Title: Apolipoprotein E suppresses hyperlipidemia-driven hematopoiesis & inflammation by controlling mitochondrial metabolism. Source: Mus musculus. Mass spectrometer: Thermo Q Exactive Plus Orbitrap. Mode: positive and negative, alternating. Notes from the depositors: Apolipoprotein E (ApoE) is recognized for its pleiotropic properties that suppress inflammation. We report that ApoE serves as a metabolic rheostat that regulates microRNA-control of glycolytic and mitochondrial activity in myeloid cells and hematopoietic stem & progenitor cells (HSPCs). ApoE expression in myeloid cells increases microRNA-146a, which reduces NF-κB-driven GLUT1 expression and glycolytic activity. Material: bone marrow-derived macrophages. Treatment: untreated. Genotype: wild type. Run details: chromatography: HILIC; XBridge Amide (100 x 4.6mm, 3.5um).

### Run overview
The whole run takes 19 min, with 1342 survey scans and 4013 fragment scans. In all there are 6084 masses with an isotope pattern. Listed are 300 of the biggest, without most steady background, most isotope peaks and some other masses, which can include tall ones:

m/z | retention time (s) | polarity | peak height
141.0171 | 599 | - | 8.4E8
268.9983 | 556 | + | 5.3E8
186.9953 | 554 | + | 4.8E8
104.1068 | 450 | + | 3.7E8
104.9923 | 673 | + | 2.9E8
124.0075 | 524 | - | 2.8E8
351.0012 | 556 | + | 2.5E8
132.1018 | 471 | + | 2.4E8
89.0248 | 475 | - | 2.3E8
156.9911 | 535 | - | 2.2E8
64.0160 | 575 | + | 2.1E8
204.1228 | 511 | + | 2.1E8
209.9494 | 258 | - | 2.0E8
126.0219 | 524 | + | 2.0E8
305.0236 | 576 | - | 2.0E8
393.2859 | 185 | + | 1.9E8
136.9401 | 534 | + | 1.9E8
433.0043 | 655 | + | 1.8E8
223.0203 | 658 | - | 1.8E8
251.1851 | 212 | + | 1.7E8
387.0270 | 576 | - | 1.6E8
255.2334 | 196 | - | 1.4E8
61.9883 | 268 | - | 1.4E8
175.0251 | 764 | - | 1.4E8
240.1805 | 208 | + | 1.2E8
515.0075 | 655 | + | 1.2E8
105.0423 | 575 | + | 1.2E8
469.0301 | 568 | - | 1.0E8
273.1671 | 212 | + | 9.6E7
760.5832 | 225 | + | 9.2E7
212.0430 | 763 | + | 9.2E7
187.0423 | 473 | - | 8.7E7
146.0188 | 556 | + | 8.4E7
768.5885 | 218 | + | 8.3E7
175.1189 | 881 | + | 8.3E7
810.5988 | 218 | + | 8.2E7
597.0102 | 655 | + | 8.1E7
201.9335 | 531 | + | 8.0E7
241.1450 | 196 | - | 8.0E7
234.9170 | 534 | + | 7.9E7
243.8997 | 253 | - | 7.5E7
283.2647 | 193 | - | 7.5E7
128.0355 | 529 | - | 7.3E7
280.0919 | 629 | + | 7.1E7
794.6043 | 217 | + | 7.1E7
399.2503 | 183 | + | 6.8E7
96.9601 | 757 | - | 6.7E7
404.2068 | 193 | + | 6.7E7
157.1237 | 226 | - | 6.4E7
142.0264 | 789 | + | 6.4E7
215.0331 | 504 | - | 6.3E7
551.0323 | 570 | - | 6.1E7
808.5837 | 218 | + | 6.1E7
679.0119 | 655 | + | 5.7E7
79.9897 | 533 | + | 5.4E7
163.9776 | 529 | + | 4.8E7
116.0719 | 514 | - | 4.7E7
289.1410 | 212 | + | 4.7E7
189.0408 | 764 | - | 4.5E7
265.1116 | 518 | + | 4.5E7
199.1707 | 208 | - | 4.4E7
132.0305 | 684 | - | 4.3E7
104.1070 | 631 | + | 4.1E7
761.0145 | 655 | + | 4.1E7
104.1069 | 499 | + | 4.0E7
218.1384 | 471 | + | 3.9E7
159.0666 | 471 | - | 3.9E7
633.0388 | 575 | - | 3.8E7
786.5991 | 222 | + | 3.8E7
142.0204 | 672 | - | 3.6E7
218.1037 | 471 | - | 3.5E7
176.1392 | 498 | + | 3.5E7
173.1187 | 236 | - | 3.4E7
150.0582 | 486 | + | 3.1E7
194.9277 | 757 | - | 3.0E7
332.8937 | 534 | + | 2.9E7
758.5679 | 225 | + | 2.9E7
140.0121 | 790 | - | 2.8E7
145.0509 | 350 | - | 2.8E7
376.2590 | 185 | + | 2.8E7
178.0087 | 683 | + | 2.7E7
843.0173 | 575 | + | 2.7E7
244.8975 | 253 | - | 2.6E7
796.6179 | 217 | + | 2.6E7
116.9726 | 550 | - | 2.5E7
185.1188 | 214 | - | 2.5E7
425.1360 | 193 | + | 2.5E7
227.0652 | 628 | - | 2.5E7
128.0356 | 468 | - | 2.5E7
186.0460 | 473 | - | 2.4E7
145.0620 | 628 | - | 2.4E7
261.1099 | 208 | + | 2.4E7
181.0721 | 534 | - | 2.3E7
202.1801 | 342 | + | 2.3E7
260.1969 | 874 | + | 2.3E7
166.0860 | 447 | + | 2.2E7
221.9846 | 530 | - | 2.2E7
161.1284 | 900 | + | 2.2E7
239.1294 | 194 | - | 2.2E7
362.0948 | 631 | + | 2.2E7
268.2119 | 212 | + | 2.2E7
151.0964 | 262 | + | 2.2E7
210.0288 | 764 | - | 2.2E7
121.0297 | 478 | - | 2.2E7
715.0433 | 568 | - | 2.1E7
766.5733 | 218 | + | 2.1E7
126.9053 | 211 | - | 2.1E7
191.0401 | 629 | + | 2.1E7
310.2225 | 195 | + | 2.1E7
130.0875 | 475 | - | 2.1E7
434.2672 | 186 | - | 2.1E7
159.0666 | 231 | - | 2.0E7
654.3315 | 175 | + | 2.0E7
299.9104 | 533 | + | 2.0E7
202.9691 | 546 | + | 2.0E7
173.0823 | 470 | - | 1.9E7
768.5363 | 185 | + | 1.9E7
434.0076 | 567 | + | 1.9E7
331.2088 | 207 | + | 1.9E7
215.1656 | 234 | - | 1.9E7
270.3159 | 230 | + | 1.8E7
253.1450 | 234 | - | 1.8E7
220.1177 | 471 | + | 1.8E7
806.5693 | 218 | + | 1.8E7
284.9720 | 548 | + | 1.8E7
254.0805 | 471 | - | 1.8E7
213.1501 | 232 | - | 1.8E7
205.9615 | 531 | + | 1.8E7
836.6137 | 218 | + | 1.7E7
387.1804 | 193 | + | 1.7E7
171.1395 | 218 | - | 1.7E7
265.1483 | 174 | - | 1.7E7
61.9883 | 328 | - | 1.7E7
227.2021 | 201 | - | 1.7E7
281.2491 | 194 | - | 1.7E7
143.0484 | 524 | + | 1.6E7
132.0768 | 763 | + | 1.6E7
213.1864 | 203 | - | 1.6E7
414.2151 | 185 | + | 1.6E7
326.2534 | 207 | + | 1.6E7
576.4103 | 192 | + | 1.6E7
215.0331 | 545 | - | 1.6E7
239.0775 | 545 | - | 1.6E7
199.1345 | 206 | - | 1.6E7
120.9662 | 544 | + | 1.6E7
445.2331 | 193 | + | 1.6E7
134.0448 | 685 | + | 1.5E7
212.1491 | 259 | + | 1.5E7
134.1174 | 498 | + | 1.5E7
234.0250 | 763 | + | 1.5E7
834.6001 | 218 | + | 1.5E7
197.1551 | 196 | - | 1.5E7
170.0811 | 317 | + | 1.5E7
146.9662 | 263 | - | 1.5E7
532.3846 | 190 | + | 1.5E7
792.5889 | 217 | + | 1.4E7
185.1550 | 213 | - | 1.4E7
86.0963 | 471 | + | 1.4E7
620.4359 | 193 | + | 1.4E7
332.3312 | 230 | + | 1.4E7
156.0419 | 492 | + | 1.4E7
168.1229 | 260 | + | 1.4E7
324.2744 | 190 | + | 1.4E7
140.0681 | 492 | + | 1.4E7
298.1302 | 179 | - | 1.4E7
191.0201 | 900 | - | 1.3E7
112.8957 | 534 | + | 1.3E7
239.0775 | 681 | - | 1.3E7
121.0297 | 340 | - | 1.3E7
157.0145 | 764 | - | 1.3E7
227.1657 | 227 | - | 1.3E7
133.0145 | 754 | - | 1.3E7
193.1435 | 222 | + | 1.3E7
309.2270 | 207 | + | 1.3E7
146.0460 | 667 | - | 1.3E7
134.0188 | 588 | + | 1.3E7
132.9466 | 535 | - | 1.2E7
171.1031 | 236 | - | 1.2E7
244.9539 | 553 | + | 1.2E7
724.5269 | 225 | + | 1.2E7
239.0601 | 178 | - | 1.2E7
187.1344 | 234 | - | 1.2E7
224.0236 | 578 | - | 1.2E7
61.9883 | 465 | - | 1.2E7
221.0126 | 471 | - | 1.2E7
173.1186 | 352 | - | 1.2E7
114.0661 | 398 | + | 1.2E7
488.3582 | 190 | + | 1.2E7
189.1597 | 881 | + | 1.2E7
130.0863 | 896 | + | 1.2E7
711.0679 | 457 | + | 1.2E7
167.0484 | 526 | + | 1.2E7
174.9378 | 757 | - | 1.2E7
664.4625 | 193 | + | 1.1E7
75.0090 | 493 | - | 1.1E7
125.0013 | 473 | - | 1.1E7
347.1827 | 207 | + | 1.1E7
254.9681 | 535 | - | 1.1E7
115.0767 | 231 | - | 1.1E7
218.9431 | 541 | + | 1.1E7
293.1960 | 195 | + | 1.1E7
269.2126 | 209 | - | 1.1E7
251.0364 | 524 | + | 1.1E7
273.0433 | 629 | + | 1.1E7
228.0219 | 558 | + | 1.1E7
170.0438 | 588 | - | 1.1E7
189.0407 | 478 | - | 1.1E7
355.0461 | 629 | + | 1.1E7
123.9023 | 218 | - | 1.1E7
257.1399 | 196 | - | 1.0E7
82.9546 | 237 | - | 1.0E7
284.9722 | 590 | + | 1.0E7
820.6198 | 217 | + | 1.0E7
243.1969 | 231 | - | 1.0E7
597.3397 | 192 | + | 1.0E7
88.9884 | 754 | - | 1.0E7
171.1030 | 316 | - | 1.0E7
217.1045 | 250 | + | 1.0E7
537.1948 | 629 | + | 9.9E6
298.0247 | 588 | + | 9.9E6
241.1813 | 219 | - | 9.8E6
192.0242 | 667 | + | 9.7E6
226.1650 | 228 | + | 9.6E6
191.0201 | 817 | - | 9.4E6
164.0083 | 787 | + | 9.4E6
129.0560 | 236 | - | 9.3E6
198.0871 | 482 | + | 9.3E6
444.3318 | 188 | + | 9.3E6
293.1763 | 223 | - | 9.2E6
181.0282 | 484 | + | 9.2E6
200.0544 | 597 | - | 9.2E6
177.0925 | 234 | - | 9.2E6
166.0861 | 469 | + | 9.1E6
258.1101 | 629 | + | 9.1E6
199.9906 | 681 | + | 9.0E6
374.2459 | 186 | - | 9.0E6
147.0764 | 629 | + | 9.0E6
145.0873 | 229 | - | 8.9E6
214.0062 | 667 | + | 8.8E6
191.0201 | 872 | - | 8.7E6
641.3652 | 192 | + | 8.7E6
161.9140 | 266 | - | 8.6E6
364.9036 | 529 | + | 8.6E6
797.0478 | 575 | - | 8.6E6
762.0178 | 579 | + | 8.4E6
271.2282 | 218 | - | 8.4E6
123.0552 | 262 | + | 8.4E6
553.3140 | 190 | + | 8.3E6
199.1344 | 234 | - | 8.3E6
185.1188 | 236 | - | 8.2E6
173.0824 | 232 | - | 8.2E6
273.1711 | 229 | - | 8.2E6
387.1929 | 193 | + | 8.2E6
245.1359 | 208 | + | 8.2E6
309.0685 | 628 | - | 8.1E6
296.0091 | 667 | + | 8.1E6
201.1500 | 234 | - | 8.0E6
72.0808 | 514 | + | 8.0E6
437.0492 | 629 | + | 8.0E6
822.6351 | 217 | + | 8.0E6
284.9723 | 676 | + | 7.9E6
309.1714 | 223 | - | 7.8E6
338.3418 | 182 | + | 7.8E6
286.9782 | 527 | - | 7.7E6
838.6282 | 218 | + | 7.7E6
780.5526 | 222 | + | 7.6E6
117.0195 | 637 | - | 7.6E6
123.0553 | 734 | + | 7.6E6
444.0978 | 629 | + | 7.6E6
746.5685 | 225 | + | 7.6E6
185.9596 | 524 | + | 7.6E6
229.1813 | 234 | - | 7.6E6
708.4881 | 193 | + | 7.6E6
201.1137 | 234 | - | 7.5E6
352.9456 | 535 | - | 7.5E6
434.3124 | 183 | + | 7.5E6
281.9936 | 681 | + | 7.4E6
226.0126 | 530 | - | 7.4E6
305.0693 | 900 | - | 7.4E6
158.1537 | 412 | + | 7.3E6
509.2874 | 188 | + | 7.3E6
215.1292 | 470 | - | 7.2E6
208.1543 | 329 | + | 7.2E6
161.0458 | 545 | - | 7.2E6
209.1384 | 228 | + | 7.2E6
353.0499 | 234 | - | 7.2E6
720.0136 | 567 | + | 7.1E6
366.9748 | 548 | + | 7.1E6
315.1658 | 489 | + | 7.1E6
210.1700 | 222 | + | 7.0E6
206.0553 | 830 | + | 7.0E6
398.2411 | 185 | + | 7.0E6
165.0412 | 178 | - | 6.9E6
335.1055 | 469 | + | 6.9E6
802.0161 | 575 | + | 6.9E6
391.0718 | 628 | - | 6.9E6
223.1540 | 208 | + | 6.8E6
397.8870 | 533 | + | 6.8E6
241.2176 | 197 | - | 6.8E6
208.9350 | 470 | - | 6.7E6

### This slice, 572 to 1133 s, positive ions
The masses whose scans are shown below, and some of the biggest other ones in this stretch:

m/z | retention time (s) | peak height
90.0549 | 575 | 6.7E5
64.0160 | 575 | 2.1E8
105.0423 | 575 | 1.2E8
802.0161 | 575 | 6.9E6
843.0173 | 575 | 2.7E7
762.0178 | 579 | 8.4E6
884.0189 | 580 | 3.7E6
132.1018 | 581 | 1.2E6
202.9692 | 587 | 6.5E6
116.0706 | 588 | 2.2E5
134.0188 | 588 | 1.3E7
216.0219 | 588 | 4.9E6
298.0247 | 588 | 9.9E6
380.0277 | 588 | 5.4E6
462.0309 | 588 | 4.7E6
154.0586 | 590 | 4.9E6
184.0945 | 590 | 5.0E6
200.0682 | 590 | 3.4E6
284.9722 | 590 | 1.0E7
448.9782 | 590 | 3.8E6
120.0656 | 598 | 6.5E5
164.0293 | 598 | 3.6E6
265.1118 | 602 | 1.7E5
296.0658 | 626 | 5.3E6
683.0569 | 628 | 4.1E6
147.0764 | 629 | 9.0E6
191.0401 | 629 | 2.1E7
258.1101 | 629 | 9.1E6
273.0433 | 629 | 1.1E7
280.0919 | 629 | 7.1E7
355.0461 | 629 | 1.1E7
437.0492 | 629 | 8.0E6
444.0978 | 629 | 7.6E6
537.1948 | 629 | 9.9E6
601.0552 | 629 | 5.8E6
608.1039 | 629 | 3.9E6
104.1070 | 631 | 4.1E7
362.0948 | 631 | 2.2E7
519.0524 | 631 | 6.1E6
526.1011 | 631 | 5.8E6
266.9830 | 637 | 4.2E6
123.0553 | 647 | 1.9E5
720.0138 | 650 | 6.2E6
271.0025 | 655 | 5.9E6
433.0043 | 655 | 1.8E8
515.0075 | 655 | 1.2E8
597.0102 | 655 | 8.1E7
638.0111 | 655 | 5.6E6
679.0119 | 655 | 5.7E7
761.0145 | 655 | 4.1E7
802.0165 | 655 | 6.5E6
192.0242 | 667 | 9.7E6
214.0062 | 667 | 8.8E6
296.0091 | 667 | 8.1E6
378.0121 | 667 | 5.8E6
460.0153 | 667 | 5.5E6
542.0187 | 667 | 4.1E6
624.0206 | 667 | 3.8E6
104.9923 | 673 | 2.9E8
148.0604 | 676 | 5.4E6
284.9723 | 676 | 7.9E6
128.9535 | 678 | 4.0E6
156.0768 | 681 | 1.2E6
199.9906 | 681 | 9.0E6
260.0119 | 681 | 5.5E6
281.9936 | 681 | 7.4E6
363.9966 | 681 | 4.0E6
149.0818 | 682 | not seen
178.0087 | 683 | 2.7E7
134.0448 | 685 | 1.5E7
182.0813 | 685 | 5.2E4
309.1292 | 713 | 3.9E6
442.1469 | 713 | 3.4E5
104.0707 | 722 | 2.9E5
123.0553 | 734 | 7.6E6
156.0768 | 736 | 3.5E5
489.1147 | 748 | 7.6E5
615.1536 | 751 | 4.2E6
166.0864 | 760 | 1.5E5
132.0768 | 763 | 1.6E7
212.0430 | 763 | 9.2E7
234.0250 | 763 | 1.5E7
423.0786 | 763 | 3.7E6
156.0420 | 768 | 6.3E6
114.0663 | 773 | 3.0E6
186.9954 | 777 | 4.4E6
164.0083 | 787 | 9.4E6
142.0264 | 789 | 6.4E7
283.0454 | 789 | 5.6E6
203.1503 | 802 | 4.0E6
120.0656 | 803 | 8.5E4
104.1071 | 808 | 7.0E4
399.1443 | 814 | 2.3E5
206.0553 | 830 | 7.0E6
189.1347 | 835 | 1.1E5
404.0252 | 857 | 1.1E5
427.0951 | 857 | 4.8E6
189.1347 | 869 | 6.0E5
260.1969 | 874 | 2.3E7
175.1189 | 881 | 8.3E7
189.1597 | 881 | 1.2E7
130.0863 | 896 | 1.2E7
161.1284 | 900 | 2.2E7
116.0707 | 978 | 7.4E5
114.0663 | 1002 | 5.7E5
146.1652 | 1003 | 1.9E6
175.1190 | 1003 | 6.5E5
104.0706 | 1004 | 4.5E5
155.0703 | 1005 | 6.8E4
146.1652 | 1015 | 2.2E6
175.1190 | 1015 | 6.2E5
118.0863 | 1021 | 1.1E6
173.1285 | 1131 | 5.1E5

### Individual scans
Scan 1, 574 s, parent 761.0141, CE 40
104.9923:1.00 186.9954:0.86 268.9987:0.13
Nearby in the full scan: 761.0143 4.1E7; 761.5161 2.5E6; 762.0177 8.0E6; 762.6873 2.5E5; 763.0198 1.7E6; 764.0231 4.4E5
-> Likely salt cluster ion: C18H27O18Na10+. Estimated probability 0.85.

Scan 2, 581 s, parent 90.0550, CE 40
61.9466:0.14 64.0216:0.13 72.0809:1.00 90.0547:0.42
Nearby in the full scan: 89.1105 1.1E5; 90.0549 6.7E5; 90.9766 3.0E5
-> The ion is C3H8NO2+. Some main peaks are unassigned, so the spectrum may be mixed.

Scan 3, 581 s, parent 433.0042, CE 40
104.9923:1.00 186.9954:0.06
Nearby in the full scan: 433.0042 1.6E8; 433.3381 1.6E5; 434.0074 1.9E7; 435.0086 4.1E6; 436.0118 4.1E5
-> Likely salt cluster ion: C10H15O10Na6+. Estimated probability 0.87.

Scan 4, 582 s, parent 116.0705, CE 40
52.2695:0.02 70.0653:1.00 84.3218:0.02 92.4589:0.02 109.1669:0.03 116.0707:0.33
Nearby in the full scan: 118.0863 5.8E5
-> Ion C5H10NO2+, likely [M+H]+ of C5H9NO2; structure open. Estimated probability 0.71. Class: Carboxylic acids and derivatives. This scan alone may not settle the call.
Assigned peaks:
70.0653 = C4H8N+ loss of CH2O2
116.0707 = C5H10NO2+ precursor
Possible structures for C5H9NO2 [M+H]+ (probability):
Proline, O=C(O)C1CCCN1 0.31
Allylglycine, C=CCC(N)C(=O)O 0.03
not listed 0.66

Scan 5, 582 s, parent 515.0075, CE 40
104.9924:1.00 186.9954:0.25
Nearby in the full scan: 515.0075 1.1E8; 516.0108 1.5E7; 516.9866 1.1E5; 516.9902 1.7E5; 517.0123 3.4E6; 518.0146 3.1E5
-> Likely salt cluster ion: C12H18O12Na7+. Estimated probability 0.88.

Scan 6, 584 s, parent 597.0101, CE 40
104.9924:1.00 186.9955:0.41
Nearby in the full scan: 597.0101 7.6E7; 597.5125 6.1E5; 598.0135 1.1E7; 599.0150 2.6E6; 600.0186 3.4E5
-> Likely salt cluster ion: C14H21O14Na8+. Estimated probability 0.92.

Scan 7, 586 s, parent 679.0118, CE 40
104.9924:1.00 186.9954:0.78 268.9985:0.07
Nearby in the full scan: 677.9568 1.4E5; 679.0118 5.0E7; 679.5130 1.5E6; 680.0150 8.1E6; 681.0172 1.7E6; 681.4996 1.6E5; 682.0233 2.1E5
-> Likely salt cluster ion: C16H24O16Na9+. Estimated probability 0.62.

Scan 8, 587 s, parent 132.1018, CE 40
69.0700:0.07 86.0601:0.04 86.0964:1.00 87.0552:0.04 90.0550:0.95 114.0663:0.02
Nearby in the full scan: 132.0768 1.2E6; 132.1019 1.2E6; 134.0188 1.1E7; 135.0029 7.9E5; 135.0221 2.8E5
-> Ion C6H14NO2+, likely [M+H]+ of C6H13NO2; structure open. Estimated probability 0.97.
Assigned peaks:
69.0700 = C5H9+ loss of CH5NO2
86.0601 = C4H8NO+ loss of C2H6O
86.0964 = C5H12N+ loss of CH2O2
90.0550 = C3H8NO2+ loss of C3H6
Possible structures for C6H13NO2 [M+H]+ (probability):
Leucine, CC(C)CC(N)C(=O)O 0.28
Isoleucine, CCC(C)C(N)C(=O)O 0.06
not listed 0.66

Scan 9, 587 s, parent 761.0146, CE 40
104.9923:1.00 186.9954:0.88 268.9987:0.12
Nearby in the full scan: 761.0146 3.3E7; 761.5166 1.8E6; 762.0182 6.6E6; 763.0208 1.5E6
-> Likely salt cluster ion: C18H27O18Na10+. Estimated probability 0.85.

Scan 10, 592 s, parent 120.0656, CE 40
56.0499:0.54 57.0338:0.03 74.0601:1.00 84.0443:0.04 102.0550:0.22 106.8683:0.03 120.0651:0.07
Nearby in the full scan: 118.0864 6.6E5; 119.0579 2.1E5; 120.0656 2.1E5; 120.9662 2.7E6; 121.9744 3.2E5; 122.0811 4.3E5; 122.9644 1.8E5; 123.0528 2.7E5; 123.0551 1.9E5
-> Ion C4H10NO3+, likely [M+H]+ of C4H9NO3; structure open. Estimated probability 1.00. Class: Carboxylic acids and derivatives.
Assigned peaks:
56.0499 = C3H6N+ loss of CH2O2 + H2O
74.0601 = C3H8NO+ loss of CH2O2
102.0550 = C4H8NO2+ loss of H2O
120.0651 = C4H10NO3+ precursor

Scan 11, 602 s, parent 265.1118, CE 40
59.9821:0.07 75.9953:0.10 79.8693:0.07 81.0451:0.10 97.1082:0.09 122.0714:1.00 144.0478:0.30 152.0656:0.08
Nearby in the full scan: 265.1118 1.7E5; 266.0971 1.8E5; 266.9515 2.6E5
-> Formula candidates: C12H17N4OS+, score 0.88. If C12H17N4OS+: fragments: 144.0478 C6H10NOS+, 122.0714 C6H8N3+, 81.0451 C4H5N2+. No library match.

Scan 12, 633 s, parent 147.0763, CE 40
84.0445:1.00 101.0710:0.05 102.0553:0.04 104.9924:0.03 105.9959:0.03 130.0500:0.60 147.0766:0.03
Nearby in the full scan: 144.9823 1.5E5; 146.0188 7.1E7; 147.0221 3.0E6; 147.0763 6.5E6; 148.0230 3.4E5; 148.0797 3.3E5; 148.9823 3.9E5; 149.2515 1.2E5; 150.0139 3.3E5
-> C5H10N2O3, seen as [M+H]+; assigned to Glutamine, NC(=O)CCC(N)C(=O)O. Estimated probability 0.91.
Assigned peaks:
84.0445 = C4H6NO+ loss of CH5NO2
101.0710 = C4H9N2O+ loss of CH2O2
102.0553 = C4H8NO2+ loss of CH3NO
130.0500 = C5H8NO3+ loss of NH3
147.0766 = C5H11N2O3+ precursor
Possible structures for C5H10N2O3 [M+H]+ (probability):
Glutamine, NC(=O)CCC(N)C(=O)O 0.91
not listed 0.09

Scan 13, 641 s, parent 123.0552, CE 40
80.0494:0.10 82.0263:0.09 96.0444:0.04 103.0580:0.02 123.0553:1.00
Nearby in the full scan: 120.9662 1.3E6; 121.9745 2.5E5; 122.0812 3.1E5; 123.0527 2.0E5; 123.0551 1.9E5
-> The ion is C6H7N2O+. Estimated probability 1.00.
Assigned peaks:
80.0494 = C5H6N+ loss of HNCO
96.0444 = C5H6NO+ loss of HCN
123.0553 = C6H7N2O+ precursor

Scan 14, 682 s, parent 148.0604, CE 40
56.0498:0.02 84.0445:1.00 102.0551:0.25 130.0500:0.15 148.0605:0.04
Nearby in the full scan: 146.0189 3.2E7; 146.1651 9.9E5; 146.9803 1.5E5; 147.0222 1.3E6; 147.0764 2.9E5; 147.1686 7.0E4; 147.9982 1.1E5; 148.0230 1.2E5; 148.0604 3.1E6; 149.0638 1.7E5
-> C5H9NO4, seen as [M+H]+. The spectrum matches glutamic acid, NC(CCC(=O)O)C(=O)O (MSI level 2).
Assigned peaks:
56.0498 = C3H6N+ loss of C2H4O4
84.0445 = C4H6NO+ loss of CH2O2 + H2O
102.0551 = C4H8NO2+ loss of CH2O2
130.0500 = C5H8NO3+ loss of H2O
148.0605 = C5H10NO4+ precursor

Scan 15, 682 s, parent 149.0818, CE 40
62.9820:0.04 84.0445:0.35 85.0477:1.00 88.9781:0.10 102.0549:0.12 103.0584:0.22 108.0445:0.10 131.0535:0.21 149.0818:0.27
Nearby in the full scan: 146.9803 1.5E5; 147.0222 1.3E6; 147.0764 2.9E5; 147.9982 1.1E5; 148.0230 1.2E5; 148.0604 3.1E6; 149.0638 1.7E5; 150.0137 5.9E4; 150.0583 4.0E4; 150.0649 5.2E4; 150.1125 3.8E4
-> By mass alone: 84.0445 C4H6NO+. Possible markers: 84.0445 (glutamate or glutamine fragment). Formula: undetermined. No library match.

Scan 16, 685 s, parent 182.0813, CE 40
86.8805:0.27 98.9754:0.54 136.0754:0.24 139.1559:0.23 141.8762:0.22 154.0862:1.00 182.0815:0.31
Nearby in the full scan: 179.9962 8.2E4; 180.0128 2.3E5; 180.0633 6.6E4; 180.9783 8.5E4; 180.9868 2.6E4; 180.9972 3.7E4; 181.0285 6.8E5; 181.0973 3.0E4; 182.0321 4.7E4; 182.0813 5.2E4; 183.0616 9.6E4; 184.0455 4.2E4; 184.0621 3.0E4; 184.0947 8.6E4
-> The ion is C9H12NO3+.

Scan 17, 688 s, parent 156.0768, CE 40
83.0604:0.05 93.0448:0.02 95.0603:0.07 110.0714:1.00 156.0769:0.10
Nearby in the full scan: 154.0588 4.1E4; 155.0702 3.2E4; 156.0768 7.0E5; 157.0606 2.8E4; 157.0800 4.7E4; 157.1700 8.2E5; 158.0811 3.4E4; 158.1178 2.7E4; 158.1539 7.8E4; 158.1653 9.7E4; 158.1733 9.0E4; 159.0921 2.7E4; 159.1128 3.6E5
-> Putatively histidine (C6H9N3O2, [M+H]+): NC(Cc1cnc[nH]1)C(=O)O.
Assigned peaks:
83.0604 = C4H7N2+ from *Cc1cnc[nH]1
93.0448 = C5H5N2+ loss of CH5NO2
95.0603 = C5H7N2+ loss of CH3NO2
110.0714 = C5H8N3+ histidine immonium
156.0769 = C6H10N3O2+ precursor

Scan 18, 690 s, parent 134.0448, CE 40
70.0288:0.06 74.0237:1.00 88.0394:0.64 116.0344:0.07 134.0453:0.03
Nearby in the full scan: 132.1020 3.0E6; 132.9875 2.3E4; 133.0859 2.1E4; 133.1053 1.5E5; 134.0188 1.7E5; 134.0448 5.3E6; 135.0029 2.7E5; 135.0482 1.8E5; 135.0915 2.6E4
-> C4H7NO4, seen as [M+H]+; assigned to Aspartic acid, NC(CC(=O)O)C(=O)O. Estimated probability 0.97.
Assigned peaks:
70.0288 = C3H4NO+ loss of CH2O2 + H2O
74.0237 = C2H4NO2+ loss of C2H4O2
88.0394 = C3H6NO2+ loss of CH2O2
116.0344 = C4H6NO3+ loss of H2O
134.0453 = C4H8NO4+ precursor
Possible structures for C4H7NO4 [M+H]+ (probability):
Aspartic acid, NC(CC(=O)O)C(=O)O 0.97
not listed 0.03

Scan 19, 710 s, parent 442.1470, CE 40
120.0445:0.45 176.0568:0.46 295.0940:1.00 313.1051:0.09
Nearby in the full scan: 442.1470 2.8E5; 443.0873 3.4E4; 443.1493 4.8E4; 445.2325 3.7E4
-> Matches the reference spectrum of folic acid. Formula C19H19N7O6, ion [M+H]+, structure C(=O)(NC(CCC(=O)O)C(=O)O)c1ccc(NCc2cnc3[nH]c(N)nc(=O)c3n2)cc1.
Assigned peaks:
120.0445 = C7H6NO+
176.0568 = C7H6N5O+ from *Cc1cnc2[nH]c(N)nc(=O)c2n1
313.1051 = C14H13N6O3+ loss of C5H7NO3

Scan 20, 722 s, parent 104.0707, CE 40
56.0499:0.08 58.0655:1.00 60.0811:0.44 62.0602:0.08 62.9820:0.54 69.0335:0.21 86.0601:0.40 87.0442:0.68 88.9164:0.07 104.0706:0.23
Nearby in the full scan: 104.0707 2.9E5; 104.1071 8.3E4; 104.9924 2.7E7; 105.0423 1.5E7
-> Ion C4H10NO2+, likely [M+H]+ of C4H9NO2; structure open. Estimated probability 0.86.
Assigned peaks:
56.0499 = C3H6N+ loss of CH4O2
58.0655 = C3H8N+ loss of CH2O2
60.0811 = C3H10N+ loss of CO2
62.0602 = C2H8NO+ loss of C2H2O
69.0335 = C4H5O+ loss of H2O + NH3
86.0601 = C4H8NO+ loss of H2O
87.0442 = C4H7O2+ loss of NH3
104.0706 = C4H10NO2+ precursor

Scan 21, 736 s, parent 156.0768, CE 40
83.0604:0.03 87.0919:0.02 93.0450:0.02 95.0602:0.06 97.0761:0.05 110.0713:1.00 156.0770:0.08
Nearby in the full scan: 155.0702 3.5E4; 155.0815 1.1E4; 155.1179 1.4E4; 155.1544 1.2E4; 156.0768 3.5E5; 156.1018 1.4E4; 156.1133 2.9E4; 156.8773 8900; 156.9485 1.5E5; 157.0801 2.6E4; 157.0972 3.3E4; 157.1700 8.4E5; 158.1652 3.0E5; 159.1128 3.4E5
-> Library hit: histidine; C6H9N3O2; [M+H]+; NC(Cc1cnc[nH]1)C(=O)O.
Assigned peaks:
83.0604 = C4H7N2+ from *Cc1cnc[nH]1
93.0450 = C5H5N2+ loss of CH5NO2
95.0602 = C5H7N2+ loss of CH3NO2
110.0713 = C5H8N3+ histidine immonium
156.0770 = C6H10N3O2+ precursor

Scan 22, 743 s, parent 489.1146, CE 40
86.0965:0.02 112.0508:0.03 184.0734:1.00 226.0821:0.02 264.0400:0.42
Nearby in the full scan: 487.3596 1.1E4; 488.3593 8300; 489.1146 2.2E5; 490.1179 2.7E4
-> Level 2: Citicoline | C14H26N4O11P2 | [M+H]+ | C[N+](C)(C)CCOP(=O)([O-])OP(=O)(O)OCC1OC(n2ccc(N)nc2=O)C(O)C1O.
Assigned peaks:
86.0965 = C5H12N+
112.0508 = C4H6N3O+ from *n1ccc(N)nc1=O
184.0734 = C5H15NO4P+ phosphocholine head group
226.0821 = C9H12N3O4+ from *CC1OC(n2ccc(N)nc2=O)C(O)C1O

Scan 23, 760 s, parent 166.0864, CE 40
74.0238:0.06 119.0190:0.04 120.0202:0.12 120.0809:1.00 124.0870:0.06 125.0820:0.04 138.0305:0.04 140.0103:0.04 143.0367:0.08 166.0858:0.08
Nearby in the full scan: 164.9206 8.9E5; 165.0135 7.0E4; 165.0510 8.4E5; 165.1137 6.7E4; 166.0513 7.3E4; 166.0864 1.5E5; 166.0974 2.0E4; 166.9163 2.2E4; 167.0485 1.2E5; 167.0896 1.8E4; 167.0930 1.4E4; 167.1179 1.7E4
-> Ion C9H12NO2+, likely [M+H]+ of C9H11NO2; structure open. Estimated probability 0.92.
Assigned peaks:
74.0238 = C2H4NO2+ loss of C7H8
120.0202 = C7H4O2+•
120.0809 = C8H10N+ loss of CH2O2
166.0858 = C9H12NO2+ precursor

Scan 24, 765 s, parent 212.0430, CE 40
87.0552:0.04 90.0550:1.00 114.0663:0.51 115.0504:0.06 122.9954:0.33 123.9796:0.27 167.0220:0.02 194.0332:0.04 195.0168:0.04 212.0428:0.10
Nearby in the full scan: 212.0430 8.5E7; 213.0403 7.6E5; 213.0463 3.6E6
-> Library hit: Phosphocreatine; C4H10N3O5P; [M+H]+; CN(CC(=O)O)C(=N)NP(=O)(O)O.
Assigned peaks:
87.0552 = C3H7N2O+ loss of CH4NO4P
90.0550 = C3H8NO2+ loss of CH3N2O3P
114.0663 = C4H8N3O+ loss of H3PO4
115.0504 = C4H7N2O2+ from *C(=N)N(C)CC(=O)O
123.9796 = CH3NO4P+ loss of C3H8N2O
167.0220 = C3H8N2O4P+ loss of CH3NO
194.0332 = C4H9N3O4P+ loss of H2O
195.0168 = C4H8N2O5P+ loss of NH3
212.0428 = C4H11N3O5P+ precursor

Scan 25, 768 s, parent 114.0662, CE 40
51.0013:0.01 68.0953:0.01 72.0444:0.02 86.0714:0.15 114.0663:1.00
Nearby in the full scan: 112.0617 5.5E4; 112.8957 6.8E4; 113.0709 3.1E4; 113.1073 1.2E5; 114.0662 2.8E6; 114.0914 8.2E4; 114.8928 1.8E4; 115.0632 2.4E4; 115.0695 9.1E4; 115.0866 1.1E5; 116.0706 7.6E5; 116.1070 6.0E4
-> The ion is C4H8N3O+. May be an in-source fragment. Estimated probability 0.99.
Assigned peaks:
72.0444 = C3H6NO+ loss of CH2N2
86.0714 = C3H8N3+ loss of CO
114.0663 = C4H8N3O+ precursor

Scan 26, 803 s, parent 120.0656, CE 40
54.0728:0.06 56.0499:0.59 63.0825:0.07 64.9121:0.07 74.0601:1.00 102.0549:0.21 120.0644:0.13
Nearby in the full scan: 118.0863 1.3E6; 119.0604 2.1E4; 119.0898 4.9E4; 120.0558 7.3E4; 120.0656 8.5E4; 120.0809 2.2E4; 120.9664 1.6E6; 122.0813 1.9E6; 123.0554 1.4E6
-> Losses from the precursor: CH2O2 to 74.0601, CH2O2 + H2O to 56.0499. Formula candidates: C4H10NO3+, score 0.95. Top candidate: [M+H]+ of C4H9NO3. If C4H10NO3+: peaks explained: 102.0549 C4H8NO2+, 74.0601 C3H8NO+, 56.0499 C3H6N+. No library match. The spectrum may be mixed.

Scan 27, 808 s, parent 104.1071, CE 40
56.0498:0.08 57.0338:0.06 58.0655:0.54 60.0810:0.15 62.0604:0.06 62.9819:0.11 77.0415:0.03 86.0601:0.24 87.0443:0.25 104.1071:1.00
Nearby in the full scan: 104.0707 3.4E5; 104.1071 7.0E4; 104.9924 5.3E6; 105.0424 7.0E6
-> The ion is C5H14NO+. Estimated probability 1.00.
Assigned peaks:
56.0498 = C3H6N+
57.0338 = C3H5O+
58.0655 = C3H8N+ loss of C2H6O
60.0810 = C3H10N+ loss of C2H4O
62.0604 = C2H8NO+ loss of C3H6
104.1071 = C5H14NO+ precursor

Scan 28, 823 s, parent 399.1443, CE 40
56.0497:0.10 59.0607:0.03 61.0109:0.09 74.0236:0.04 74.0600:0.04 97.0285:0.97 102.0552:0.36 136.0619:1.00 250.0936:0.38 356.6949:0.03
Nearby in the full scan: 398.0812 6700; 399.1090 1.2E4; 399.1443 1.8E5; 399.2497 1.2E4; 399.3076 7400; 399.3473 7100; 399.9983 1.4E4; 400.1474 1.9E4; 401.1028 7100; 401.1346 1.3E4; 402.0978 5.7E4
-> S-adenosyl-L-methionine, C15H22N6O5S, [M+H]+, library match (level 2). SMILES C[S+](CCC(N)C(=O)[O-])CC1OC(n2cnc3c(N)ncnc32)C(O)C1O.
Assigned peaks:
56.0497 = C3H6N+
61.0109 = C2H5S+
74.0600 = C3H8NO+
97.0285 = C5H5O2+
102.0552 = C4H8NO2+
136.0619 = C5H6N5+ protonated adenine
250.0936 = C10H12N5O3+ from *CC1OC(n2cnc3c(N)ncnc32)C(O)C1O

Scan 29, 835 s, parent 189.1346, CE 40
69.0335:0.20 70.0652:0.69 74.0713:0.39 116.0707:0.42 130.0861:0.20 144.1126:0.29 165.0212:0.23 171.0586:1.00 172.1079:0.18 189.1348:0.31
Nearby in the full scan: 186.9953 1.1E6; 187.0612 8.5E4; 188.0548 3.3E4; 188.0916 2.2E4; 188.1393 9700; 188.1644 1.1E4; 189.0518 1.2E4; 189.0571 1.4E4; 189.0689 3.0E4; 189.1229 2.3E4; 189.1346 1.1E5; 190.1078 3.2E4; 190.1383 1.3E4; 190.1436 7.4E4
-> Ion C7H17N4O2+, likely [M+H]+ of C7H16N4O2; structure open. Estimated probability 0.98.
Assigned peaks:
69.0335 = C4H5O+ loss of C3H12N4O
70.0652 = C4H8N+ loss of C3H9N3O2
116.0707 = C5H10NO2+ loss of C2H7N3
130.0861 = C6H12NO2+ loss of CH5N3
144.1126 = C6H14N3O+ loss of CH3NO
172.1079 = C7H14N3O2+ loss of NH3
189.1348 = C7H17N4O2+ precursor
Possible structures for C7H16N4O2 [M+H]+ (probability):
Targinine, CNC(=N)NCCCC(N)C(=O)O 0.37
N(5)-methyl-arginine, CN(CCCC(N)C(=O)O)C(=N)N 0.06
not listed 0.57

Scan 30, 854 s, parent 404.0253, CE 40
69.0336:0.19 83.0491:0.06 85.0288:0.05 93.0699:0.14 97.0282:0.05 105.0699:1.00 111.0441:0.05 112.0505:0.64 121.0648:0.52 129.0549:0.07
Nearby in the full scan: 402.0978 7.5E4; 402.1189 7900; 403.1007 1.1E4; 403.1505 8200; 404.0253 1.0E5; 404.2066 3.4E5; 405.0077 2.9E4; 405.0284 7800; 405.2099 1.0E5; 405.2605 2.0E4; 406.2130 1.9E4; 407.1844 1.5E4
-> Likely Cytidine 5'-diphosphate, N=c1ccn(C2OC(COP(=O)(O)OP(=O)(O)O)C(O)C2O)c(O)n1 (C9H15N3O11P2, [M+H]+). Estimated probability 0.72. The spectrum may be mixed.
Assigned peaks:
69.0336 = C4H5O+
83.0491 = C5H7O+
85.0288 = C4H5O2+
93.0699 = C7H9+
97.0282 = C5H5O2+
105.0699 = C8H9+
111.0441 = C6H7O2+
112.0505 = C4H6N3O+ from *n1ccc(=N)nc1O
121.0648 = C8H9O+
129.0549 = C6H9O3+
Possible structures for C9H15N3O11P2 [M+H]+ (probability):
Cytidine 5'-diphosphate, N=c1ccn(C2OC(COP(=O)(O)OP(=O)(O)O)C(O)C2O)c(O)n1 0.72
O=c1nccc(NC2OC(COP(=O)(O)OP(=O)(O)O)C(O)C2O)[nH]1 0.05
Nc1ccn(C2OC(C(O)P(=O)(O)O)C(O)(P(=O)(O)O)C2O)c(=O)n1 0.05
Nc1ccn(C2(P(=O)(O)O)OC(CO)C(O)C2(O)P(=O)(O)O)c(=O)n1 0.05
Nc1ccn(C2OC(CO)C(O)(P(=O)(O)O)C2(O)P(=O)(O)O)c(=O)n1 0.03
not listed 0.10

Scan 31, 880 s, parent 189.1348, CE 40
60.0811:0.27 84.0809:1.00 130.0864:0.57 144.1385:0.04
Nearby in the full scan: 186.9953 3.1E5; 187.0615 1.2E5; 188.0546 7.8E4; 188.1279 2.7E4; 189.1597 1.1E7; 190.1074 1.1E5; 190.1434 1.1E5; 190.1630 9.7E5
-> The ion is C7H17N4O2+. Estimated probability 1.00.
Assigned peaks:
60.0811 = C3H10N+ loss of C4H7N3O2
84.0809 = C5H10N+ loss of C2H7N3O2
130.0864 = C6H12NO2+ loss of CH5N3

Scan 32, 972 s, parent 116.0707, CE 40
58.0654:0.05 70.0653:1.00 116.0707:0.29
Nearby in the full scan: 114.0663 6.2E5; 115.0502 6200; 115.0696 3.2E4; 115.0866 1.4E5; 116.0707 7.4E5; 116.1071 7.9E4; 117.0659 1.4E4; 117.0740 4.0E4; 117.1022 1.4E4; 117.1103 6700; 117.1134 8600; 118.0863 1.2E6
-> [M+H]+ of C5H9NO2; best candidate, uncertain: Proline, O=C(O)C1CCCN1. Estimated probability 0.52. Class: Carboxylic acids and derivatives.
Assigned peaks:
58.0654 = C3H8N+ loss of C2H2O2
70.0653 = C4H8N+ loss of CH2O2
116.0707 = C5H10NO2+ precursor
Possible structures for C5H9NO2 [M+H]+ (probability):
Proline, O=C(O)C1CCCN1 0.52
not listed 0.48

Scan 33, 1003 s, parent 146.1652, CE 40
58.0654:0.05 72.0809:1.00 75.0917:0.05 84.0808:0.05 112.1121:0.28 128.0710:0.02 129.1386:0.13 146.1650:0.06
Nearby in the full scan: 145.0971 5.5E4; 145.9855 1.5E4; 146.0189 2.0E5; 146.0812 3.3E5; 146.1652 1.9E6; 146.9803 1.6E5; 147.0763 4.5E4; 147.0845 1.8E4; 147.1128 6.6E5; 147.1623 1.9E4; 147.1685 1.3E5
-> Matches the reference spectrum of spermidine. Formula C7H19N3, ion [M+H]+, structure NCCCCNCCCN.
Assigned peaks:
58.0654 = C3H8N+ loss of C4H12N2
72.0809 = C4H10N+ from *CCCCN
75.0917 = C3H11N2+ loss of C4H9N
129.1386 = C7H17N2+ loss of NH3
146.1650 = C7H20N3+ precursor

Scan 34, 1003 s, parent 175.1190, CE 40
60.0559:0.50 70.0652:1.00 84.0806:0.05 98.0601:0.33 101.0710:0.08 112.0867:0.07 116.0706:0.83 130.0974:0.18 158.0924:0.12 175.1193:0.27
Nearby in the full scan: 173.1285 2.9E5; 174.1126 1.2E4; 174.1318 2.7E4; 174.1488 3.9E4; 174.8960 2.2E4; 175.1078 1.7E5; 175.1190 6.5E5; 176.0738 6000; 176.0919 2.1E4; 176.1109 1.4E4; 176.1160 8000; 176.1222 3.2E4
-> C6H14N4O2, seen as [M+H]+. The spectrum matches Arginine, N=C(N)NCCCC(N)C(=O)O (MSI level 2).
Assigned peaks:
70.0652 = C4H8N+ loss of C2H7N3O2
98.0601 = C5H8NO+ loss of CH7N3O
112.0867 = C5H10N3+ loss of CH5NO2
116.0706 = C5H10NO2+ from *CCCC(N)C(=O)O
130.0974 = C5H12N3O+ loss of CH3NO
158.0924 = C6H12N3O2+ loss of NH3
175.1193 = C6H15N4O2+ precursor

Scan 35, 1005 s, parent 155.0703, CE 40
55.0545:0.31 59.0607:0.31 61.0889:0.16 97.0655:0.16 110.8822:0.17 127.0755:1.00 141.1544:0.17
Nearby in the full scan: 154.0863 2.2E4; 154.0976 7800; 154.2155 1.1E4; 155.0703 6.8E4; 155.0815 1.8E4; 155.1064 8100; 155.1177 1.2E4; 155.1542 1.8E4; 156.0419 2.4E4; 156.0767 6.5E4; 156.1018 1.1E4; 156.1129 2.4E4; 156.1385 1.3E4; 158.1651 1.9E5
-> The ion is C8H11O3+. Estimated probability 0.98.
Assigned peaks:
55.0545 = C4H7+ loss of C4H4O3
97.0655 = C6H9O+ loss of C2H2O2
127.0755 = C7H11O2+ loss of CO
Possible structures (probability):
hexahydrophthalic anhydride, O=C1OC(=O)C2CCCCC12 as [M+H]+ 0.08
3-(2-methylbut-2-enoyloxy)propanoic acid, CC=C(C)C(=O)OCCC(=O)O as [M+H-H2O]+ 0.08
not listed 0.84

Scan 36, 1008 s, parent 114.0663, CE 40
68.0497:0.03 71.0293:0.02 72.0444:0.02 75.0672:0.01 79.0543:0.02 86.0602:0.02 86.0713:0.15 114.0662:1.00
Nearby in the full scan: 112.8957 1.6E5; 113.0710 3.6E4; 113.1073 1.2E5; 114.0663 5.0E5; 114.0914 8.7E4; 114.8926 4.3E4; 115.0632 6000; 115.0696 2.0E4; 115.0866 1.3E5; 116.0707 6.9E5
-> Ion C4H8N3O+, likely [M+H]+ of C4H7N3O; structure open. Estimated probability 0.91.
Assigned peaks:
72.0444 = C3H6NO+ loss of CH2N2
86.0713 = C3H8N3+ loss of CO
114.0662 = C4H8N3O+ precursor
Possible structures (probability):
Creatinine, CN1CC(=O)NC1=N as [M+H]+ 0.30
Creatine, CN(CC(=O)O)C(=N)N as [M+H-H2O]+ 0.07
not listed 0.63

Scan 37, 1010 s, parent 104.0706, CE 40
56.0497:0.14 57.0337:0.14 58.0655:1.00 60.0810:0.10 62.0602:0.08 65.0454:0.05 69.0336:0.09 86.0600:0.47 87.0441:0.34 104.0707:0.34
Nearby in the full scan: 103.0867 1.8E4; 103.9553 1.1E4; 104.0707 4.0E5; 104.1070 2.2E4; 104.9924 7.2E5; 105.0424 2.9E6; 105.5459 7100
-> Ion C4H10NO2+, likely [M+H]+ of C4H9NO2; structure open. Estimated probability 0.89.
Assigned peaks:
56.0497 = C3H6N+ loss of CH4O2
57.0337 = C3H5O+ loss of CH5NO
58.0655 = C3H8N+ loss of CH2O2
60.0810 = C3H10N+ loss of CO2
62.0602 = C2H8NO+ loss of C2H2O
69.0336 = C4H5O+ loss of H2O + NH3
86.0600 = C4H8NO+ loss of H2O
87.0441 = C4H7O2+ loss of NH3
104.0707 = C4H10NO2+ precursor

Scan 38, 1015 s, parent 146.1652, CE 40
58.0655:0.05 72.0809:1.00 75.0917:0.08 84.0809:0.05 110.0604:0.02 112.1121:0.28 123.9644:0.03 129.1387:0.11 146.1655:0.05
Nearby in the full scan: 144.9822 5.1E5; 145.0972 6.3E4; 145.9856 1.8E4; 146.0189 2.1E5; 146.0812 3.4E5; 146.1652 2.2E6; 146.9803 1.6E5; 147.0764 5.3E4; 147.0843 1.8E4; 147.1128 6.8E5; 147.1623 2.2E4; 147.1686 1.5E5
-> [M+H]+ of spermidine (C7H19N3); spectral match. NCCCCNCCCN.
Assigned peaks:
58.0655 = C3H8N+ loss of C4H12N2
72.0809 = C4H10N+ from *CCCCN
75.0917 = C3H11N2+ loss of C4H9N
129.1387 = C7H17N2+ loss of NH3
146.1655 = C7H20N3+ precursor

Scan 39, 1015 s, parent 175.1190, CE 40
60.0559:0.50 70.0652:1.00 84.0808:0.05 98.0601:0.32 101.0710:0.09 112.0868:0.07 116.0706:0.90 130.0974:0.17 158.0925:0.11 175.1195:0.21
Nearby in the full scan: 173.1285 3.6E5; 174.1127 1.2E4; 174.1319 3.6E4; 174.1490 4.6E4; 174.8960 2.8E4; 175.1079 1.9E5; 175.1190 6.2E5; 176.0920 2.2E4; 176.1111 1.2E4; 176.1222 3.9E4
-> C6H14N4O2, seen as [M+H]+. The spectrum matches Arginine, N=C(N)NCCCC(N)C(=O)O (MSI level 2).
Assigned peaks:
70.0652 = C4H8N+ loss of C2H7N3O2
98.0601 = C5H8NO+ loss of CH7N3O
112.0868 = C5H10N3+ loss of CH5NO2
116.0706 = C5H10NO2+ from *CCCC(N)C(=O)O
130.0974 = C5H12N3O+ loss of CH3NO
158.0925 = C6H12N3O2+ loss of NH3
175.1195 = C6H15N4O2+ precursor

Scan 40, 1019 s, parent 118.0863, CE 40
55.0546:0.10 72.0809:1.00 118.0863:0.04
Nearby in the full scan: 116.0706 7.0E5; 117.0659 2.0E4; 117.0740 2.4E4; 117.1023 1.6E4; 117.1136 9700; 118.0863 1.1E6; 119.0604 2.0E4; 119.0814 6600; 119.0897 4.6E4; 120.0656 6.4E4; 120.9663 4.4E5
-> The ion is C5H12NO2+. Estimated probability 1.00.
Assigned peaks:
55.0546 = C4H7+ loss of CH5NO2
72.0809 = C4H10N+ loss of CH2O2
118.0863 = C5H12NO2+ precursor

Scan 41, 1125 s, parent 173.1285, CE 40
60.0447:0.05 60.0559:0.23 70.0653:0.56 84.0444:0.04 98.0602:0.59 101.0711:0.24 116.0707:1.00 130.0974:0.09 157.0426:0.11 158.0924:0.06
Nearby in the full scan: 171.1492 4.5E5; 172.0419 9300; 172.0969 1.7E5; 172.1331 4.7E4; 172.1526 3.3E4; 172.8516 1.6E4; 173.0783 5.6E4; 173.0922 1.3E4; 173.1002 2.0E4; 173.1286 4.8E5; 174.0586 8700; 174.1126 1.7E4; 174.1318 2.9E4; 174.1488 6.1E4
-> The ion is C8H17N2O2+. Estimated probability 0.97.
Assigned peaks:
60.0447 = C2H6NO+ loss of C6H11NO
70.0653 = C4H8N+ loss of C4H9NO2
98.0602 = C5H8NO+ loss of C3H9NO
101.0711 = C4H9N2O+ loss of C4H8O
116.0707 = C5H10NO2+ loss of C3H7N

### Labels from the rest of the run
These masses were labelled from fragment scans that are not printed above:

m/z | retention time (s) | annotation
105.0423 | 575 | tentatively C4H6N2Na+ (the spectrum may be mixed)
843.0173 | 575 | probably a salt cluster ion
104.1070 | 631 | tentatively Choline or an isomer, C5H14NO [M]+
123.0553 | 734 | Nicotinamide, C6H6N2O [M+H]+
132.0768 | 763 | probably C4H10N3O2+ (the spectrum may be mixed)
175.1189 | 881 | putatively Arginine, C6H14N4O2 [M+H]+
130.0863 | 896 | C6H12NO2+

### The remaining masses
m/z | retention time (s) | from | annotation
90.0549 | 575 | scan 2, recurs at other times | probably C3H8NO2+ (the spectrum may be mixed) (perhaps background, or a peak's tail)
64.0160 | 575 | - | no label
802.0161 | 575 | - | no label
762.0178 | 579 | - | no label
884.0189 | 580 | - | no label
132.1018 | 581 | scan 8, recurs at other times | probably C6H13NO2 [M+H]+ (perhaps background, or a peak's tail)
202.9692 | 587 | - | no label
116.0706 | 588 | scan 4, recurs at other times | probably C5H9NO2 [M+H]+ (perhaps background, or a peak's tail)
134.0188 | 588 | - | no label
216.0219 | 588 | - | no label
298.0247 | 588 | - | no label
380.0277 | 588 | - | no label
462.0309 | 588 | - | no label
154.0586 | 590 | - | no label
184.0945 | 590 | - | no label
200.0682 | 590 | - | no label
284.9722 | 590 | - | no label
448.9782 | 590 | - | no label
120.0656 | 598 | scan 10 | probably C4H9NO3 [M+H]+
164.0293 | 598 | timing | probably [M+2Na-H]+ of the molecule that gives 120.0656 (C4H9NO3)
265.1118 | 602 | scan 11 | no label
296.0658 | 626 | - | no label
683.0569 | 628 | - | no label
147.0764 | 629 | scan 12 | Glutamine, C5H10N2O3 [M+H]+
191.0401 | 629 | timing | probably [M+2Na-H]+ of the molecule that gives 147.0764 (Glutamine)
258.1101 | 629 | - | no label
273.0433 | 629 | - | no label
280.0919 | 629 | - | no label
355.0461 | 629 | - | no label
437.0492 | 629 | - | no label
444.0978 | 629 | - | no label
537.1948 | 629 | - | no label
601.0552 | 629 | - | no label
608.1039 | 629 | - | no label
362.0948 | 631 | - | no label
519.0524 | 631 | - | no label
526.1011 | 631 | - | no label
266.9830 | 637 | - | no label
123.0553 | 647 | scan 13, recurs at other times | C6H7N2O+ (perhaps background, or a peak's tail)
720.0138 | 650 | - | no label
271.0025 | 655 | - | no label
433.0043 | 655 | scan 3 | probably a salt cluster ion
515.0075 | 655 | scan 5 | probably a salt cluster ion
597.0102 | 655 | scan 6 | probably a salt cluster ion
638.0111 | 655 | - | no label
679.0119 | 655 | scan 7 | probably a salt cluster ion
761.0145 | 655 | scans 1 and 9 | probably a salt cluster ion
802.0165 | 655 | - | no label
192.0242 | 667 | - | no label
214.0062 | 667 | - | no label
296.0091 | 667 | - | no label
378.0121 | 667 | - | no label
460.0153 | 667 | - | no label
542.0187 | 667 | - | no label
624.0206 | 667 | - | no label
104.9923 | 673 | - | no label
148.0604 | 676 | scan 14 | putatively glutamic acid, C5H9NO4 [M+H]+
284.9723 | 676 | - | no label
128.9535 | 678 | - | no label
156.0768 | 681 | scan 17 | putatively histidine, C6H9N3O2 [M+H]+
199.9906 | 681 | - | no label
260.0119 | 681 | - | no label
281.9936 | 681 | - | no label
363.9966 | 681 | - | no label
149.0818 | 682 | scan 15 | no label
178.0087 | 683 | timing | probably [M+2Na-H]+ of the molecule that gives 134.0448 (Aspartic acid)
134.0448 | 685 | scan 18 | Aspartic acid, C4H7NO4 [M+H]+
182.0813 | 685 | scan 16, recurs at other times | probably C9H12NO3+ (perhaps background, or a peak's tail)
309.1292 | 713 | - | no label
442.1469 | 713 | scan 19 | putatively folic acid, C19H19N7O6 [M+H]+
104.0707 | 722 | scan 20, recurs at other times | probably C4H9NO2 [M+H]+ (perhaps background, or a peak's tail)
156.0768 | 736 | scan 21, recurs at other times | putatively histidine, C6H9N3O2 [M+H]+ (perhaps background, or a peak's tail)
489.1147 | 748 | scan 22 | putatively Citicoline, C14H26N4O11P2 [M+H]+
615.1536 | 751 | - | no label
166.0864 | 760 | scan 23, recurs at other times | probably C9H11NO2 [M+H]+ (perhaps background, or a peak's tail)
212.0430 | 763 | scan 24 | putatively Phosphocreatine, C4H10N3O5P [M+H]+
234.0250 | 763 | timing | probably [M+Na]+ of the molecule that gives 212.0430 (putatively Phosphocreatine)
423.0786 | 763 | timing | probably [2M+H]+ of the molecule that gives 212.0430 (putatively Phosphocreatine)
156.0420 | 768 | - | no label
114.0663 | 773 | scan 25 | C4H8N3O+
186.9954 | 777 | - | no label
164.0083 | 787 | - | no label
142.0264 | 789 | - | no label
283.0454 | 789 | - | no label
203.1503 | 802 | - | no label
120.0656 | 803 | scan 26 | no label
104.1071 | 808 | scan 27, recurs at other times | C5H14NO+ (perhaps background, or a peak's tail)
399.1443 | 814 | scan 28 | putatively S-adenosyl-L-methionine, C15H22N6O5S [M+H]+
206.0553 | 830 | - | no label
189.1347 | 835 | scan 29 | probably C7H16N4O2 [M+H]+
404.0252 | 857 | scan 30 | likely Cytidine 5'-diphosphate, C9H15N3O11P2 [M+H]+ (the spectrum may be mixed)
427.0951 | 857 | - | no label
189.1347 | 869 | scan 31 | C7H17N4O2+
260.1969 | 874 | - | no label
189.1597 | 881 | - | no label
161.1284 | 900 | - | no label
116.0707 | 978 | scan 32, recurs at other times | tentatively Proline, C5H9NO2 [M+H]+ (perhaps background, or a peak's tail)
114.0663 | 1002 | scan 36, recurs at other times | probably C4H7N3O [M+H]+ (perhaps background, or a peak's tail)
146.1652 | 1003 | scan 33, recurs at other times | putatively spermidine, C7H19N3 [M+H]+ (perhaps background, or a peak's tail)
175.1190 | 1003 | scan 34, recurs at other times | putatively Arginine, C6H14N4O2 [M+H]+ (perhaps background, or a peak's tail)
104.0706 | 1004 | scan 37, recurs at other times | probably C4H9NO2 [M+H]+ (perhaps background, or a peak's tail)
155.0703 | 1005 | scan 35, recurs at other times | C8H11O3+ (perhaps background, or a peak's tail)
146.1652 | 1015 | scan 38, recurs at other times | putatively spermidine, C7H19N3 [M+H]+ (perhaps background, or a peak's tail)
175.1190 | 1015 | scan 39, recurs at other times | putatively Arginine, C6H14N4O2 [M+H]+ (perhaps background, or a peak's tail)
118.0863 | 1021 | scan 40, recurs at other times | C5H12NO2+ (perhaps background, or a peak's tail)
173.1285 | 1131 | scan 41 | C8H17N2O2+

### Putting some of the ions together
- At 598 s, 2 masses probably come from one molecule, C4H9NO3: 120.0656 [M+H]+ and 164.0293 [M+2Na-H]+.
- At 629 s, 2 masses probably come from one molecule, Glutamine (C5H10N2O3): 147.0764 [M+H]+ and 191.0401 [M+2Na-H]+.
- At 685 s, 2 masses probably come from one molecule, Aspartic acid (C4H7NO4): 134.0448 [M+H]+ and 178.0087 [M+2Na-H]+.
- At 763 s, 3 masses probably come from one molecule, putatively Phosphocreatine (C4H10N3O5P): 212.0430 [M+H]+, 234.0250 [M+Na]+ and 423.0786 [2M+H]+.